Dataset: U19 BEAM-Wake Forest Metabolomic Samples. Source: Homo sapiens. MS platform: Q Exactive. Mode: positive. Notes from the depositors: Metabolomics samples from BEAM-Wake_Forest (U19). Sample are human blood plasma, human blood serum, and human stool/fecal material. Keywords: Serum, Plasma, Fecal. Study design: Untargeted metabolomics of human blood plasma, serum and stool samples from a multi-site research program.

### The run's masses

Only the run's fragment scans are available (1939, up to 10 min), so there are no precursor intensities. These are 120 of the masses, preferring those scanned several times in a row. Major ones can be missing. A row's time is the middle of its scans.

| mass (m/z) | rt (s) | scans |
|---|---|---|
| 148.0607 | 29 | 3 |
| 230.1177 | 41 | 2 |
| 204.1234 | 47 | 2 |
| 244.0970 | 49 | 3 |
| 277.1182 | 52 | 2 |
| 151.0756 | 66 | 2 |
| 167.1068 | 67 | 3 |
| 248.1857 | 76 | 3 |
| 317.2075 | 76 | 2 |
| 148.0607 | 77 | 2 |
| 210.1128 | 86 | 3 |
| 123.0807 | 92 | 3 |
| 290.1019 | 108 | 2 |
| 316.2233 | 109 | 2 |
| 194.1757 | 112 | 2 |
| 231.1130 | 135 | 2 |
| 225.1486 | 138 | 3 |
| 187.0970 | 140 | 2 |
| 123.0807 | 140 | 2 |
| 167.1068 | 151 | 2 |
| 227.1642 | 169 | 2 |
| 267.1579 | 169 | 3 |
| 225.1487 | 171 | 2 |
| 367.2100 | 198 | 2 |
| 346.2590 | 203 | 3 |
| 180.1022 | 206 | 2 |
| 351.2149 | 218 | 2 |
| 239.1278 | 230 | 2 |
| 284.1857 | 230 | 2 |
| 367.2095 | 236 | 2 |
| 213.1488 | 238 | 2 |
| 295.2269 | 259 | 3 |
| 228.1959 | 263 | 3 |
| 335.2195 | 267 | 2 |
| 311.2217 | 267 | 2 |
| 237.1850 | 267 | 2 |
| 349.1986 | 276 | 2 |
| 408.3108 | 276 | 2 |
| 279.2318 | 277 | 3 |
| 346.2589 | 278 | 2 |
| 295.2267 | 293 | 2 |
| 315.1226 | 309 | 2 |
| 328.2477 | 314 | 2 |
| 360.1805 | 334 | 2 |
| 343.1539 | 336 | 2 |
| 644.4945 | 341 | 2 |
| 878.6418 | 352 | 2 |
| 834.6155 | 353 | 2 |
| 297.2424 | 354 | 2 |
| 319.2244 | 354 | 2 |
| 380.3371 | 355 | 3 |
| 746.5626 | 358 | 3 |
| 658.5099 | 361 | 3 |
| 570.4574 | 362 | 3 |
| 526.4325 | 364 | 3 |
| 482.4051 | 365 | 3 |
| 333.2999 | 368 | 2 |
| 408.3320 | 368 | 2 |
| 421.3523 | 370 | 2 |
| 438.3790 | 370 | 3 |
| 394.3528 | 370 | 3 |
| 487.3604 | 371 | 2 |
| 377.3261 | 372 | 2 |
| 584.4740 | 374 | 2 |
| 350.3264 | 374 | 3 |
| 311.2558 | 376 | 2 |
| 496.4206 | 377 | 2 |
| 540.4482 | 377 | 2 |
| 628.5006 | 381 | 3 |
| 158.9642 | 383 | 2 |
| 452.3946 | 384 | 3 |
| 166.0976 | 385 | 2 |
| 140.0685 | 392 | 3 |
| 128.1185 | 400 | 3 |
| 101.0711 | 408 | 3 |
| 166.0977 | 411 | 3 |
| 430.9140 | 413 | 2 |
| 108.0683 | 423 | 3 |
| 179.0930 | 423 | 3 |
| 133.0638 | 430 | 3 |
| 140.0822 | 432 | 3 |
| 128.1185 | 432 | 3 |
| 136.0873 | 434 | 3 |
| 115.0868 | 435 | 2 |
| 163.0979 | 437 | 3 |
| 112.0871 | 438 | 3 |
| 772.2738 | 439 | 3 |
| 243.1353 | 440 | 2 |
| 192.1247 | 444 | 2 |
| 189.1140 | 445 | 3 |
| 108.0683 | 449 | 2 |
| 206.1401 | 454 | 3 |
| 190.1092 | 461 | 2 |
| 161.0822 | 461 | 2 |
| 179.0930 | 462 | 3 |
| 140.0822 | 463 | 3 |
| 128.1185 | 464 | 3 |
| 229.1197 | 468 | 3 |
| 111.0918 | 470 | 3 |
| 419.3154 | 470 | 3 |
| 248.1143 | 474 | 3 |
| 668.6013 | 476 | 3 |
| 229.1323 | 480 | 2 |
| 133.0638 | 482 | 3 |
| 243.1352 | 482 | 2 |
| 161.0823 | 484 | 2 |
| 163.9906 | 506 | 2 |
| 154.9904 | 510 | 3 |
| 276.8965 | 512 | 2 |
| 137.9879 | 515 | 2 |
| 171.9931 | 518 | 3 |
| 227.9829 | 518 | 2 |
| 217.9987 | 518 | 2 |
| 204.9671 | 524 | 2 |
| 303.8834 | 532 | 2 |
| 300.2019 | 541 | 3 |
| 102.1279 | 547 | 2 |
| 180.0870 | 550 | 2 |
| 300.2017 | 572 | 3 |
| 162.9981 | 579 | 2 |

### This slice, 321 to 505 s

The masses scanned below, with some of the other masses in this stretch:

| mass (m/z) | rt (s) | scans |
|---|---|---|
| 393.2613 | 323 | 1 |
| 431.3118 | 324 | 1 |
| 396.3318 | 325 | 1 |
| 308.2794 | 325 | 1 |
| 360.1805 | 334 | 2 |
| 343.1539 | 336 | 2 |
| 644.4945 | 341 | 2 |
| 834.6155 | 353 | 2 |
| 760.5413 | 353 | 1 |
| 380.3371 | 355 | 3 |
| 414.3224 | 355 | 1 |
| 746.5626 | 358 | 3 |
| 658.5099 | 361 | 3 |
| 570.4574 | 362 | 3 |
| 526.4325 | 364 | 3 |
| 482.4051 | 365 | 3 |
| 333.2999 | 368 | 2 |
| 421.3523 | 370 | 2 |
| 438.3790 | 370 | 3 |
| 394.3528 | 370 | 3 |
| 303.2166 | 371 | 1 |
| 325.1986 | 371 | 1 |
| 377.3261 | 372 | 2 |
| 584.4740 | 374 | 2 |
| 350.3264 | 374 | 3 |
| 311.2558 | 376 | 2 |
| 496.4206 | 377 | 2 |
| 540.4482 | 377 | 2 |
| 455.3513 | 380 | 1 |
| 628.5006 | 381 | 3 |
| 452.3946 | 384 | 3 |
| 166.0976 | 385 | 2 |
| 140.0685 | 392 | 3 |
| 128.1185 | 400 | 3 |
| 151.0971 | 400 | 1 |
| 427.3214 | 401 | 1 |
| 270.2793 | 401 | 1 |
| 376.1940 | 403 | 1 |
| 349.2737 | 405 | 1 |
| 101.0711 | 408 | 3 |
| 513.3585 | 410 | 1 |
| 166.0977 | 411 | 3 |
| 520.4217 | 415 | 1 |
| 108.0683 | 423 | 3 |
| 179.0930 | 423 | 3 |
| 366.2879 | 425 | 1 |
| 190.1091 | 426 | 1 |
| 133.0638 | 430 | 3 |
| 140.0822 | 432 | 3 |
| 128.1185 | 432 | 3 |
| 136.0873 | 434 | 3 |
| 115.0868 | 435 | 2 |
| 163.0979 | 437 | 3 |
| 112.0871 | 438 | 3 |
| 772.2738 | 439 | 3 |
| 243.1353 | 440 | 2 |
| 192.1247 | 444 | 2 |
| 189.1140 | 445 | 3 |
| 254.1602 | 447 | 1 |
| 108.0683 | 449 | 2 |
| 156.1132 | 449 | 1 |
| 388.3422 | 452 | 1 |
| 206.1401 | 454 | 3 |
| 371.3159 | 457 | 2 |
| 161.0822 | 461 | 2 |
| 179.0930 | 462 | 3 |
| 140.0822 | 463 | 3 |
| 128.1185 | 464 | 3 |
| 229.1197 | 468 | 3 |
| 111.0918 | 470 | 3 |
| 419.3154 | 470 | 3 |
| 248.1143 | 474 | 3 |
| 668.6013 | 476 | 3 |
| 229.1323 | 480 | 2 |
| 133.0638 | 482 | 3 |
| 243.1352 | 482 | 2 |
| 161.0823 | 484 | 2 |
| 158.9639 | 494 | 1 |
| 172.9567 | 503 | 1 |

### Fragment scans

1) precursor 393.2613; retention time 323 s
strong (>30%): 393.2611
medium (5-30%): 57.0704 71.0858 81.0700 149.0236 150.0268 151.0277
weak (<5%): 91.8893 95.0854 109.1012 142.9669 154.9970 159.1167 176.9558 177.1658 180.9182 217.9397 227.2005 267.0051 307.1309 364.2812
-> Tentative composition C21H38NaO5+. This scan alone may not settle the call.

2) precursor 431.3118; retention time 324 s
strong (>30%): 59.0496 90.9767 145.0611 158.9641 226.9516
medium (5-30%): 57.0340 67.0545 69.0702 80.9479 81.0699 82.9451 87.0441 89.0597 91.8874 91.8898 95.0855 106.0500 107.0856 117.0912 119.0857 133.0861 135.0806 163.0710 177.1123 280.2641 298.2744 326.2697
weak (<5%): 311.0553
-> Ion C22H43N2O6+, likely [M+H]+ of C22H42N2O6; structure open. Estimated probability 0.93. Class: Carboxylic acids and derivatives. This scan alone may not settle the call.
Fragment ions: 326.2697: C19H36NO3+; 298.2744: C18H36NO2+; 280.2641: C18H34NO+; 163.0710: C5H11N2O4+; 145.0611: C5H9N2O3+; 135.0806: C9H11O+; 119.0857: C9H11+; 117.0912: C6H13O2+; 107.0856: C8H11+; 106.0500: C3H8NO3+; 95.0855: C7H11+; 87.0441: C4H7O2+; 81.0699: C6H9+; 69.0702: C5H9+; 67.0545: C5H7+; 59.0496: C3H7O+; 57.0340: C3H5O+

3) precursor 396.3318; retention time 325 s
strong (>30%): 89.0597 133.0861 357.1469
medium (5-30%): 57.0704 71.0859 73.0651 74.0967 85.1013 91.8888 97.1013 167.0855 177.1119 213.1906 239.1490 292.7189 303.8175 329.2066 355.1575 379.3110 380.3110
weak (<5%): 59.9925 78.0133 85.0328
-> [M+NH4]+ of C20H42O6; a weak lead is 2-[2-[2-[2-(2-decoxyethoxy)ethoxy]ethoxy]ethoxy]ethanol, CCCCCCCCCCOCCOCCOCCOCCOCCO or something close to it. Estimated probability 0.65. Class: Organooxygen compounds.
Fragment ions: 239.1490: C10H23O6+; 177.1119: C8H17O4+; 133.0861: C6H13O3+; 97.1013: C7H13+; 89.0597: C4H9O2+; 85.1013: C6H13+; 73.0651: C4H9O+; 71.0859: C5H11+; 57.0704: C4H9+

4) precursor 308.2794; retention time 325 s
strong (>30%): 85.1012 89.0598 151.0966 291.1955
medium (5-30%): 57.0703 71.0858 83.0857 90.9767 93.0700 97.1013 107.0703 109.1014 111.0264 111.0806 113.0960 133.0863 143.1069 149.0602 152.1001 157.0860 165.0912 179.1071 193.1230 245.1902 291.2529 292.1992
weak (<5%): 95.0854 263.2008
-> [M+NH4]+ of C16H34O4; a weak lead is 2-[2-(2-decoxyethoxy)ethoxy]ethanol, CCCCCCCCCCOCCOCCOCCO or something close to it. Estimated probability 0.50. Class: Organooxygen compounds.
Structure candidates for C16H34O4 [M+NH4]+, most likely first: 2-[2-(2-decoxyethoxy)ethoxy]ethanol, CCCCCCCCCCOCCOCCOCCO (0.38); 2-[2-[2-(7-methylnonoxy)ethoxy]ethoxy]ethanol, CCC(C)CCCCCCOCCOCCOCCO (0.04); 2-[2-[2-(8-methylnonoxy)ethoxy]ethoxy]ethanol, CC(C)CCCCCCCOCCOCCOCCO (0.04); not listed (0.54)
Fragment ions: 291.2529: C16H35O4+; 151.0966: C6H15O4+; 143.1069: C8H15O2+; 113.0960: C7H13O+; 111.0806: C7H11O+; 109.1014: C8H13+; 107.0703: C4H11O3+; 97.1013: C7H13+; 95.0854: C7H11+; 93.0700: C7H9+; 85.1012: C6H13+; 83.0857: C6H11+; 71.0858: C5H11+; 57.0703: C4H9+

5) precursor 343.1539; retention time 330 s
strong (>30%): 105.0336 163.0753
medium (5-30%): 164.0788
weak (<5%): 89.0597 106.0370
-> Composition C20H23O5+; not identified further. Estimated probability 1.00. Class: Benzene and substituted derivatives.
Fragment ions: 163.0753: C10H11O2+; 105.0336: C7H5O+

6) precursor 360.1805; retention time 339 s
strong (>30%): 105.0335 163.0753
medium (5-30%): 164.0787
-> Tentatively Di(propylene glycol) dibenzoate, CC(COCC(C)OC(=O)c1ccccc1)OC(=O)c1ccccc1 (C20H22O5, [M+NH4]+). Estimated probability 0.63. Class: Benzene and substituted derivatives.
Structure candidates for C20H22O5 [M+NH4]+, most likely first: Di(propylene glycol) dibenzoate, CC(COCC(C)OC(=O)c1ccccc1)OC(=O)c1ccccc1 (0.63); 2-(2-benzoyloxypropoxy)propyl benzoate, CC(COC(=O)c1ccccc1)OCC(C)OC(=O)c1ccccc1 (0.14); 2-(1-benzoyloxypropan-2-yloxy)propyl benzoate, CC(COC(=O)c1ccccc1)OC(C)COC(=O)c1ccccc1 (0.06); 3-(3-benzoyloxypropoxy)propyl benzoate, O=C(OCCCOCCCOC(=O)c1ccccc1)c1ccccc1 (0.04); not listed (0.13)
Fragment ions: 163.0753: C10H11O2+; 105.0335: C7H5O+

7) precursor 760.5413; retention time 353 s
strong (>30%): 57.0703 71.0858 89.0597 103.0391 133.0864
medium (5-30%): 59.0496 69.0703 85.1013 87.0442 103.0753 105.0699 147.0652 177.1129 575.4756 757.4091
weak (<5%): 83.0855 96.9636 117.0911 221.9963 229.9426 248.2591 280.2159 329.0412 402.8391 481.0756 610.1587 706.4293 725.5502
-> [M+NH4]+ of C37H74O14; a weak lead is CCCCCCCCCCCCCOCCOCCOCCOCCOCCOCCOCCOCCOCCOCCOCCOCC(=O)O or something close to it. Estimated probability 0.56. Class: Carboxylic acids and derivatives.
Fragment ions: 177.1129: C8H17O4+; 147.0652: C6H11O4+; 133.0864: C6H13O3+; 117.0911: C6H13O2+; 105.0699: C8H9+; 103.0753: C5H11O2+; 103.0391: C4H7O3+; 89.0597: C4H9O2+; 87.0442: C4H7O2+; 85.1013: C6H13+; 83.0855: C6H11+; 71.0858: C5H11+; 69.0703: C5H9+; 59.0496: C3H7O+; 57.0703: C4H9+

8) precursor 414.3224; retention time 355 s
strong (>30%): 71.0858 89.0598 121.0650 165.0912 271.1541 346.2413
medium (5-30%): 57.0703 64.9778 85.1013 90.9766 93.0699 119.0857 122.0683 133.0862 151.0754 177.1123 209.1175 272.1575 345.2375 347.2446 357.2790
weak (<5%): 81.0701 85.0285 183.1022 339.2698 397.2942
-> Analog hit: MG 18:3 | [M+NH4]+ | delta +44.0262 | +C2H4O. (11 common, 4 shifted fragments) So [M+NH4]+ of C23H40O5. The formula is firmer than the structure.
Fragment ions: 271.1541: C14H23O5+; 209.1175: C12H17O3+; 183.1022: C10H15O3+; 165.0912: C10H13O2+; 121.0650: C8H9O+; 93.0699: C7H9+; 85.1013: C6H13+; 71.0858: C5H11+; 57.0703: C4H9+

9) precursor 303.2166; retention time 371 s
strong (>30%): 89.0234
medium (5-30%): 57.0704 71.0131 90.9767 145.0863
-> Tentatively dibutyl 2-butoxybutanedioate, CCCCOC(=O)CC(OCCCC)C(=O)OCCCC (C16H30O5, [M+H]+). Estimated probability 0.60.
Structure candidates for C16H30O5 [M+H]+, most likely first: dibutyl 2-butoxybutanedioate, CCCCOC(=O)CC(OCCCC)C(=O)OCCCC (0.60); bis(2-methylpropyl) 2-(2-methylpropoxy)butanedioate, CC(C)COC(=O)CC(OCC(C)C)C(=O)OCC(C)C (0.09); not listed (0.31)
Fragment ions: 145.0863: C7H13O3+; 89.0234: C3H5O3+; 71.0131: C3H3O2+; 57.0704: C4H9+

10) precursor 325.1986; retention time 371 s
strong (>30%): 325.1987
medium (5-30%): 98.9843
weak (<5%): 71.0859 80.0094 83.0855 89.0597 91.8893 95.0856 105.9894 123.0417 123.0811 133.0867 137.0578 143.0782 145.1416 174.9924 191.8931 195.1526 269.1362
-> Comes out with scan 9, and together they fit one molecule, C16H30O5, as [M+H]+ there and [M+Na]+ here. The ion is then C16H30NaO5+.
Fragment ions: 325.1987: C16H30NaO5+ (precursor); 269.1362: C12H22NaO5+; 137.0578: C6H10NaO2+; 133.0867: C6H13O3+; 123.0811: C8H11O+; 123.0417: C5H8NaO2+; 95.0856: C7H11+; 89.0597: C4H9O2+; 83.0855: C6H11+; 71.0859: C5H11+

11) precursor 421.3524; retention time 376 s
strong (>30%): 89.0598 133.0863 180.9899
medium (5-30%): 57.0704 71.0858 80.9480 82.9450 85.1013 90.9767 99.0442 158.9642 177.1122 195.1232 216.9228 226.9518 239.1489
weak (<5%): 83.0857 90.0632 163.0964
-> Ion C23H49O6+, likely [M+H]+ of C23H48O6; structure open. Estimated probability 0.96. Class: Organooxygen compounds.
Structure candidates for C23H48O6 [M+H]+, most likely first: 2-[2-[2-[2-(2-tridecoxyethoxy)ethoxy]ethoxy]ethoxy]ethanol, CCCCCCCCCCCCCOCCOCCOCCOCCOCCO (0.48); not listed (0.52)
Fragment ions: 239.1489: C10H23O6+; 195.1232: C8H19O5+; 163.0964: C7H15O4+; 99.0442: C5H7O2+; 85.1013: C6H13+; 83.0857: C6H11+; 71.0858: C5H11+; 57.0704: C4H9+

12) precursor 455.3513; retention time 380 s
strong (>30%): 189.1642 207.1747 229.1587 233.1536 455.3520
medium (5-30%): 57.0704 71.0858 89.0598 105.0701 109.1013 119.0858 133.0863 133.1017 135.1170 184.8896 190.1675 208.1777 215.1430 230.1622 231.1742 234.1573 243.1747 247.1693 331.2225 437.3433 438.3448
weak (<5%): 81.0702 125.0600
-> Composition C30H47O3+; not identified further. Estimated probability 1.00. Class: Prenol lipids.
Fragment ions: 455.3520: C30H47O3+ (precursor); 437.3433: C30H45O2+; 247.1693: C16H23O2+; 243.1747: C17H23O+; 233.1536: C15H21O2+; 231.1742: C16H23O+; 229.1587: C16H21O+; 215.1430: C15H19O+; 207.1747: C14H23O+; 189.1642: C14H21+; 135.1170: C10H15+; 133.1017: C10H13+; 125.0600: C7H9O2+; 119.0858: C9H11+; 109.1013: C8H13+; 105.0701: C8H9+; 81.0702: C6H9+; 71.0858: C5H11+; 57.0704: C4H9+

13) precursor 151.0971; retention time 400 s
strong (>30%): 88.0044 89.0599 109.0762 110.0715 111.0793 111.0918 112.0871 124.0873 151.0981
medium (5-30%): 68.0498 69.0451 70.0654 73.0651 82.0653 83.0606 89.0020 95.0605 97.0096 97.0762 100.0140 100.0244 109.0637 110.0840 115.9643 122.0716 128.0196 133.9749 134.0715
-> Composition C7H11N4+; not identified further. Estimated probability 0.96.
Fragment ions: 151.0981: C7H11N4+ (precursor); 134.0715: C7H8N3+; 124.0873: C6H10N3+; 122.0716: C6H8N3+; 112.0871: C5H10N3+; 111.0918: C6H11N2+; 110.0715: C5H8N3+; 109.0762: C6H9N2+; 109.0637: C5H7N3+•; 97.0762: C5H9N2+; 95.0605: C5H7N2+; 83.0606: C4H7N2+; 82.0653: C5H8N+; 70.0654: C4H8N+; 69.0451: C3H5N2+; 68.0498: C4H6N+

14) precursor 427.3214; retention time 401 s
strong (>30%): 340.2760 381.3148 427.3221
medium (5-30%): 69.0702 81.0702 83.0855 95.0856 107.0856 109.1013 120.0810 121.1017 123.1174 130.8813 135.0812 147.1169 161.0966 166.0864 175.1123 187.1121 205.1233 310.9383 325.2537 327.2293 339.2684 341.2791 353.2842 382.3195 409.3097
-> Precursor ion composition C28H43O3+; no structure assigned.
Fragment ions: 427.3221: C28H43O3+ (precursor); 409.3097: C28H41O2+; 381.3148: C27H41O+; 353.2842: C25H37O+; 340.2760: C24H36O+•; 339.2684: C24H35O+; 325.2537: C23H33O+; 205.1233: C13H17O2+; 187.1121: C13H15O+; 175.1123: C12H15O+; 161.0966: C11H13O+; 147.1169: C11H15+; 135.0812: C9H11O+; 123.1174: C9H15+; 121.1017: C9H13+; 109.1013: C8H13+; 107.0856: C8H11+; 95.0856: C7H11+; 83.0855: C6H11+; 81.0702: C6H9+; 69.0702: C5H9+

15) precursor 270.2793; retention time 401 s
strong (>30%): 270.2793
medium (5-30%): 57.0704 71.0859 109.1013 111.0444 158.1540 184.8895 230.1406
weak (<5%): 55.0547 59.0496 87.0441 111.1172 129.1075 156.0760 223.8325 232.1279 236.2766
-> Composition C17H36NO+; not identified further. Estimated probability 0.97.
Structure candidates for C17H35NO [M+H]+, most likely first: Capsi-amide, CC(=O)NCCCCCCCCCCCCC(C)C (0.16); 7-methyl-N-octyloctanamide, CCCCCCCCNC(=O)CCCCCC(C)C (0.08); N,N-di(octan-2-yl)formamide, CCCCCCC(C)N(C=O)C(C)CCCCCC (0.03); not listed (0.73)
Fragment ions: 270.2793: C17H36NO+ (precursor); 158.1540: C9H20NO+; 111.1172: C8H15+; 109.1013: C8H13+; 71.0859: C5H11+; 59.0496: C3H7O+; 57.0704: C4H9+; 55.0547: C4H7+

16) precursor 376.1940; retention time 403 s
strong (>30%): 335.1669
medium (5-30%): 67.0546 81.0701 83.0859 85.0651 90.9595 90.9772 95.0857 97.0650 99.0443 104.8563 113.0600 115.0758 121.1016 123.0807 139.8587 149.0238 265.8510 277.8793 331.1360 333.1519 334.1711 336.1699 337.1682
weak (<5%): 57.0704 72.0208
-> By mass alone: 123.0807 C8H11O+, 121.1016 C9H13+, 115.0758 C6H11O2+, 113.0600 C6H9O2+, 99.0443 C5H7O2+, 97.0650 C6H9O+, 95.0857 C7H11+, 85.0651 C5H9O+, 83.0859 C6H11+, 81.0701 C6H9+, 67.0546 C5H7+. No confident formula. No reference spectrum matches.

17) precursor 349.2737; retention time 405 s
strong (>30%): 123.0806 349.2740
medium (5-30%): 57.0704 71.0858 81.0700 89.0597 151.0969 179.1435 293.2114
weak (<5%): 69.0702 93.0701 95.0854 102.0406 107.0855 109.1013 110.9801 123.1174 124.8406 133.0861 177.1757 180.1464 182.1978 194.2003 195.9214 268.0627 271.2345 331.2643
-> Ion C22H37O3+, likely [M+H]+ of C22H36O3; structure open. Estimated probability 0.80.
Structure candidates for C22H36O3 [M+H]+, most likely first: 12,15-Epoxy-13,14-dimethyleicosa-10,12,14-trienoic acid, CCCCCc1oc(C=CCCCCCCCCC(=O)O)c(C)c1C (0.23); not listed (0.77)
Fragment ions: 349.2740: C22H37O3+ (precursor); 331.2643: C22H35O2+; 293.2114: C18H29O3+; 179.1435: C12H19O+; 123.1174: C9H15+; 123.0806: C8H11O+; 109.1013: C8H13+; 107.0855: C8H11+; 95.0854: C7H11+; 93.0701: C7H9+; 81.0700: C6H9+; 71.0858: C5H11+; 69.0702: C5H9+; 57.0704: C4H9+

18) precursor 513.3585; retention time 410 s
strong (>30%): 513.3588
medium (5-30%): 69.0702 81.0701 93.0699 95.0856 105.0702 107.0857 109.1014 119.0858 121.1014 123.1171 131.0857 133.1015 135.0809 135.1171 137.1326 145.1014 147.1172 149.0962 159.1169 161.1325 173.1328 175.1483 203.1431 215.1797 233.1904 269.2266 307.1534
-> Ion C32H49O5+, likely [M+H]+ of C32H48O5; structure open. Estimated probability 0.99. Class: Prenol lipids.
Structure candidates for C32H48O5 [M+H]+, most likely first: AKBA, CC(=O)OC1CCC2(C)C(CCC3(C)C2C(=O)C=C2C4C(C)C(C)CCC4(C)CCC23C)C1(C)C(=O)O (0.10); CC(=O)OC1CCC2(C)C(CCC3(C)C2C(=O)C=C2C4CC(C)(C)CCC4(C)CCC23C)C1(C)C(=O)O (0.04); not listed (0.86)
Fragment ions: 513.3588: C32H49O5+ (precursor); 269.2266: C20H29+; 233.1904: C16H25O+; 215.1797: C16H23+; 203.1431: C14H19O+; 175.1483: C13H19+; 173.1328: C13H17+; 161.1325: C12H17+; 159.1169: C12H15+; 149.0962: C10H13O+; 147.1172: C11H15+; 145.1014: C11H13+; 137.1326: C10H17+; 135.1171: C10H15+; 135.0809: C9H11O+; 133.1015: C10H13+; 131.0857: C10H11+; 123.1171: C9H15+; 121.1014: C9H13+; 119.0858: C9H11+; 109.1014: C8H13+; 107.0857: C8H11+; 105.0702: C8H9+; 95.0856: C7H11+; 93.0699: C7H9+; 81.0701: C6H9+; 69.0702: C5H9+

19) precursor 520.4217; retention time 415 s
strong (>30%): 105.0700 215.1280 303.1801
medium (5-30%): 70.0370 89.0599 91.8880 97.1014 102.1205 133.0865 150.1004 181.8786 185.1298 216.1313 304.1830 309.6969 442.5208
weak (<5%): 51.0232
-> By mass alone: 133.0865 C6H13O3+, 105.0700 C8H9+, 97.1014 C7H13+, 89.0599 C4H9O2+. Commonly read as 89.0599 (polyethylene glycol unit), though other structures fit. Ranked ion formulas (unconfirmed): C28H58NO7+ 0.44. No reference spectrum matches.

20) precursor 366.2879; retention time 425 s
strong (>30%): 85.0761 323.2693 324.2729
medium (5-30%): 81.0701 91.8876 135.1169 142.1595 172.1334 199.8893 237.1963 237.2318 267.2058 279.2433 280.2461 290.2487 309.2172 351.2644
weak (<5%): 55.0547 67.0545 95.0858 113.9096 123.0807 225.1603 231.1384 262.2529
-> By mass alone: 142.1595 C9H20N+, 135.1169 C10H15+, 85.0761 C4H9N2+, 81.0701 C6H9+. No confident formula. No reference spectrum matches.

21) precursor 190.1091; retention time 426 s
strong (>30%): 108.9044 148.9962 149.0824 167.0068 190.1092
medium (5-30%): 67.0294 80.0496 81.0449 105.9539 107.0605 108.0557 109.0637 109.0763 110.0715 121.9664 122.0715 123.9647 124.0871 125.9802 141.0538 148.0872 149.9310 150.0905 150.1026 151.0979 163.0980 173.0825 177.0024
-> Tentative composition C9H12N5+. Estimated probability 0.66.
Fragment ions: 190.1092: C9H12N5+ (precursor); 173.0825: C9H9N4+; 163.0980: C8H11N4+; 151.0979: C7H11N4+; 150.1026: C8H12N3+; 150.0905: C7H10N4+•; 149.0824: C7H9N4+; 148.0872: C8H10N3+; 124.0871: C6H10N3+; 122.0715: C6H8N3+; 110.0715: C5H8N3+; 109.0763: C6H9N2+; 108.0557: C5H6N3+; 107.0605: C6H7N2+; 81.0449: C4H5N2+; 80.0496: C5H6N+; 67.0294: C3H3N2+

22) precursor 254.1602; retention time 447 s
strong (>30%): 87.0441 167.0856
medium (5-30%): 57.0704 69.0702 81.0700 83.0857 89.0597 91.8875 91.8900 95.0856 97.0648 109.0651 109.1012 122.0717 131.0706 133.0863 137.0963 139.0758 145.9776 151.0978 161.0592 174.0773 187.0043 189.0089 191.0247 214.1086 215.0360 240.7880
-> Ion C10H24NO6+, likely [M+NH4]+ of C10H20O6; structure open. This scan alone may not settle the call. Estimated probability 0.75.
Structure candidates for C10H20O6 [M+NH4]+, most likely first: O=CCOCCOCCOCCOCCO (0.23); 1,4,7,10,13-pentaoxacyclopentadecan-2-ol, OC1COCCOCCOCCOCCO1 (0.05); not listed (0.72)
Fragment ions: 174.0773: C7H12NO4+; 139.0758: C8H11O2+; 137.0963: C9H13O+; 133.0863: C6H13O3+; 131.0706: C6H11O3+; 109.1012: C8H13+; 109.0651: C7H9O+; 97.0648: C6H9O+; 95.0856: C7H11+; 89.0597: C4H9O2+; 87.0441: C4H7O2+; 83.0857: C6H11+; 81.0700: C6H9+; 69.0702: C5H9+; 57.0704: C4H9+

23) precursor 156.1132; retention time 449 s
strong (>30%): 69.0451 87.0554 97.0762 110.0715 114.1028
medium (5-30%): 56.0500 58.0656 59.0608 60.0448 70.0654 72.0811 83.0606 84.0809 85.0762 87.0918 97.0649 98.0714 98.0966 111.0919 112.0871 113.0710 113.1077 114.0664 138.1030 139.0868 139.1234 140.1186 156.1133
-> Ion C7H14N3O+, likely [M+H]+ of C7H13N3O; structure open. Estimated probability 0.84.
Fragment ions: 156.1133: C7H14N3O+ (precursor); 139.0868: C7H11N2O+; 138.1030: C7H12N3+; 114.1028: C5H12N3+; 114.0664: C4H8N3O+; 113.1077: C6H13N2+; 113.0710: C5H9N2O+; 112.0871: C5H10N3+; 111.0919: C6H11N2+; 110.0715: C5H8N3+; 98.0966: C6H12N+; 98.0714: C4H8N3+; 97.0762: C5H9N2+; 97.0649: C6H9O+; 87.0918: C4H11N2+; 87.0554: C3H7N2O+; 85.0762: C4H9N2+; 84.0809: C5H10N+; 83.0606: C4H7N2+; 72.0811: C4H10N+; 70.0654: C4H8N+; 69.0451: C3H5N2+; 60.0448: C2H6NO+; 59.0608: C2H7N2+; 58.0656: C3H8N+; 56.0500: C3H6N+

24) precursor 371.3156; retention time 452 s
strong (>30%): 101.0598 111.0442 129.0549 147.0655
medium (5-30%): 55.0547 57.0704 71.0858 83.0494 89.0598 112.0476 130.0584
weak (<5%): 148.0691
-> Putatively Di(2-ethylhexyl) adipate (C22H42O4, [M+H]+): CCCCC(CC)COC(=O)CCCCC(=O)OCC(CC)CCCC A positional isomer or stereoisomer could give the same spectrum. Compound class: Lipids and lipid-like molecules > Fatty Acyls.
Fragment ions: 147.0655: C6H11O4+; 129.0549: C6H9O3+; 111.0442: C6H7O2+; 101.0598: C5H9O2+; 83.0494: C5H7O+; 71.0858: C5H11+; 57.0704: C4H9+ (*CCCC); 55.0547: C4H7+

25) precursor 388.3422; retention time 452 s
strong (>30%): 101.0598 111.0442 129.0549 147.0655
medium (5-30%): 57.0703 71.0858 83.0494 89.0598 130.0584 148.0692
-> Appears at about the same time as scan 24, and together they fit one molecule, C22H42O4, as [M+H]+ there and [M+NH4]+ here. That would make the ion C22H46NO4+.
Fragment ions: 147.0655: C6H11O4+; 129.0549: C6H9O3+; 111.0442: C6H7O2+; 101.0598: C5H9O2+; 83.0494: C5H7O+; 71.0858: C5H11+; 57.0703: C4H9+

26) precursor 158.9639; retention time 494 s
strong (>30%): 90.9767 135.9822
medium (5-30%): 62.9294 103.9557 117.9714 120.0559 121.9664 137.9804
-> Likely salt cluster ion. Estimated probability 0.80.

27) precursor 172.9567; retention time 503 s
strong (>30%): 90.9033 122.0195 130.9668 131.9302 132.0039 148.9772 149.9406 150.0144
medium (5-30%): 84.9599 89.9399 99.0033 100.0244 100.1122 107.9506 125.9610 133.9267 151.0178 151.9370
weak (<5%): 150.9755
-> Likely inorganic or metal-containing ion. Estimated probability 0.80.

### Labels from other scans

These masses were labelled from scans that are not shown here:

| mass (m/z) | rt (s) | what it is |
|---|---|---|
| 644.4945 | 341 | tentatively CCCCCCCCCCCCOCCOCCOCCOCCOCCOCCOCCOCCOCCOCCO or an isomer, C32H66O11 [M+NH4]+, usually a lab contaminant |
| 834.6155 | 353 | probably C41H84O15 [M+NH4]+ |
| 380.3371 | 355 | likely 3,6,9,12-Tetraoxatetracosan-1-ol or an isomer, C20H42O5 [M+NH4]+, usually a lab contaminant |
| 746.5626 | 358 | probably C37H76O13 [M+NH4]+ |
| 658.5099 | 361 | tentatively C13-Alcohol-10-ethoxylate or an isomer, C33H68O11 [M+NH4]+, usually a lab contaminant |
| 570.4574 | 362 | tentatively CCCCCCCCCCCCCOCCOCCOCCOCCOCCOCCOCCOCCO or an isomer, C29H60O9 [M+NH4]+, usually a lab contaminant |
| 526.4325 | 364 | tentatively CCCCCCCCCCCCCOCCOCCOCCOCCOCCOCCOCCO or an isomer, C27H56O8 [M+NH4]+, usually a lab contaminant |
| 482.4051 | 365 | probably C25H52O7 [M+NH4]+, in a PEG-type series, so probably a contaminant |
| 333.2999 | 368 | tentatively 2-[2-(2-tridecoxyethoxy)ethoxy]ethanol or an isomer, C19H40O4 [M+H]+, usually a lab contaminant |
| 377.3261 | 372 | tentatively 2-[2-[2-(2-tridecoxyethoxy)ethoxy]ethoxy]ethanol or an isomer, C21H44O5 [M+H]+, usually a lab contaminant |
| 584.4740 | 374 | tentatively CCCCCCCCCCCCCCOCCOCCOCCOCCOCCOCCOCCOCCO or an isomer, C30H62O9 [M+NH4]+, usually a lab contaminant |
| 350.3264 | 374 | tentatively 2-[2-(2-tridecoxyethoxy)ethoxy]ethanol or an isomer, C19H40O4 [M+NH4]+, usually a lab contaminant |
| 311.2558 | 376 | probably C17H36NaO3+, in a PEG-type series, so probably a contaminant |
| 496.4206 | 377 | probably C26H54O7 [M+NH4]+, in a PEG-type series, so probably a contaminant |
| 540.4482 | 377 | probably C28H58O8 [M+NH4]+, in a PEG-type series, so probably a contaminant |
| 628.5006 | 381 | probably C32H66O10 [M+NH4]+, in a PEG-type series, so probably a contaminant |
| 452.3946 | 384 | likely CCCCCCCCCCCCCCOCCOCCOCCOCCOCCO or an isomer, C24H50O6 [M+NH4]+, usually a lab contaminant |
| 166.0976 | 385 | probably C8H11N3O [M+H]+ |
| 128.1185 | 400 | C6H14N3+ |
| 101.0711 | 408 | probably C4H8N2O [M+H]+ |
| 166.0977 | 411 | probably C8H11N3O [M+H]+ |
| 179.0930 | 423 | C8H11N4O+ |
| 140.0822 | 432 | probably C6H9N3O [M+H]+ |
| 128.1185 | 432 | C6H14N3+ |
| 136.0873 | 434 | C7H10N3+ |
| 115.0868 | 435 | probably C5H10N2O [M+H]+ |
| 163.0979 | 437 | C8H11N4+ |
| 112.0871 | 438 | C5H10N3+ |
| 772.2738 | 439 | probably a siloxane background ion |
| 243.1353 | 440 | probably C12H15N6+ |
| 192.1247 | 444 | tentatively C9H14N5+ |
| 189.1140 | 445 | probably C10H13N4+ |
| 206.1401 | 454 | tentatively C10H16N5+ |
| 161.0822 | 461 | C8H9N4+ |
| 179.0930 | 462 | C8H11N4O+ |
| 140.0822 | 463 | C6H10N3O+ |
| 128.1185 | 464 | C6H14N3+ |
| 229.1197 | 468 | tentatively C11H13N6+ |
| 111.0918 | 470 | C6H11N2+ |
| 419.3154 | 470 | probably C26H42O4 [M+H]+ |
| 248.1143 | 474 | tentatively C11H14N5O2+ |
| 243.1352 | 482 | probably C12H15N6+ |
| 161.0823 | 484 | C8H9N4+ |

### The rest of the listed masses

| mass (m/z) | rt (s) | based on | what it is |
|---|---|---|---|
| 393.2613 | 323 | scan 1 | tentatively C21H38NaO5+ |
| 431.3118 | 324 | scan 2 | probably C22H42N2O6 [M+H]+ |
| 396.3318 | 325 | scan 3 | tentatively 2-[2-[2-[2-(2-decoxyethoxy)ethoxy]ethoxy]ethoxy]ethanol or an isomer, C20H42O6 [M+NH4]+, usually a lab contaminant |
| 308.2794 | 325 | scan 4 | tentatively 2-[2-(2-decoxyethoxy)ethoxy]ethanol or an isomer, C16H34O4 [M+NH4]+, usually a lab contaminant |
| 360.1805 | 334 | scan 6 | tentatively Di(propylene glycol) dibenzoate, C20H22O5 [M+NH4]+, usually a lab contaminant |
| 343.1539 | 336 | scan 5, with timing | probably [M+H]+ of the molecule that gives 360.1805 (tentatively Di(propylene glycol) dibenzoate), usually a lab contaminant |
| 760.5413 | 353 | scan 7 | tentatively CCCCCCCCCCCCCOCCOCCOCCOCCOCCOCCOCCOCCOCCOCCOCCOCC(=O)O or an isomer, C37H74O14 [M+NH4]+, usually a lab contaminant |
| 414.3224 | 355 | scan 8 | probably C23H40O5 [M+NH4]+ |
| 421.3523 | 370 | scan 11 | probably C23H48O6 [M+H]+, in a PEG-type series, so probably a contaminant |
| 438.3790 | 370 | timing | probably [M+NH4]+ of the molecule that gives 421.3523 (C23H48O6), in a PEG-type series, so probably a contaminant |
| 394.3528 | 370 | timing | probably [M+NH4]+ of the molecule that gives 377.3261 (C21H44O5), usually a lab contaminant |
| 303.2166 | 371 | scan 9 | tentatively dibutyl 2-butoxybutanedioate, C16H30O5 [M+H]+, usually a lab contaminant |
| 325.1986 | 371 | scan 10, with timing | probably [M+Na]+ of the molecule that gives 303.2166 (tentatively dibutyl 2-butoxybutanedioate), usually a lab contaminant |
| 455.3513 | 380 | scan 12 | C30H47O3+ |
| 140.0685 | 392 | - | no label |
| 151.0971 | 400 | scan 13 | C7H11N4+ |
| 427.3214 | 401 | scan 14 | C28H43O3+ |
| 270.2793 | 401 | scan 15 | C17H36NO+ |
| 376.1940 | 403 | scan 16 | no label |
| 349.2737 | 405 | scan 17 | probably C22H36O3 [M+H]+ |
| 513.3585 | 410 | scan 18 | probably C32H48O5 [M+H]+ |
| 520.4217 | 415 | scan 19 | no label |
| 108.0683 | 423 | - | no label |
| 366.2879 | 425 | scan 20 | no label |
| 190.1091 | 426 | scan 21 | tentatively C9H12N5+ |
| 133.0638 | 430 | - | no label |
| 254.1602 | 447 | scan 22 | probably C10H20O6 [M+NH4]+ |
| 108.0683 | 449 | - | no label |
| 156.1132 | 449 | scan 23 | probably C7H13N3O [M+H]+ |
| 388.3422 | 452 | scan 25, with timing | probably [M+NH4]+ of the molecule that gives 371.3159 (putatively Di(2-ethylhexyl) adipate), usually a lab contaminant |
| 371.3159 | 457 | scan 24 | putatively Di(2-ethylhexyl) adipate, C22H42O4 [M+H]+, usually a lab contaminant |
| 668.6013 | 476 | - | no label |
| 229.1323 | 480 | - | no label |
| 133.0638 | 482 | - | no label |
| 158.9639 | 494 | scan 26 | probably a salt cluster ion |
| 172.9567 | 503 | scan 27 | probably an inorganic or metal-containing ion |

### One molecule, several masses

- At 334 s, 2 masses probably come from one molecule, tentatively Di(propylene glycol) dibenzoate (C20H22O5), usually a lab contaminant: 360.1805 [M+NH4]+ and 343.1539 [M+H]+.
- At 370 s, 2 masses probably come from one molecule, C23H48O6, in a PEG-type series, so probably a contaminant: 421.3523 [M+H]+ and 438.3790 [M+NH4]+.
- At 371 s, 2 masses probably come from one molecule, tentatively dibutyl 2-butoxybutanedioate (C16H30O5), usually a lab contaminant: 303.2166 [M+H]+ and 325.1986 [M+Na]+.
- At 372 s, 2 masses probably come from one molecule, tentatively 2-[2-[2-(2-tridecoxyethoxy)ethoxy]ethoxy]ethanol or an isomer (C21H44O5), usually a lab contaminant: 377.3261 [M+H]+ and 394.3528 [M+NH4]+.
- At 457 s, 2 masses probably come from one molecule, putatively Di(2-ethylhexyl) adipate (C22H42O4), usually a lab contaminant: 371.3159 [M+H]+ and 388.3422 [M+NH4]+.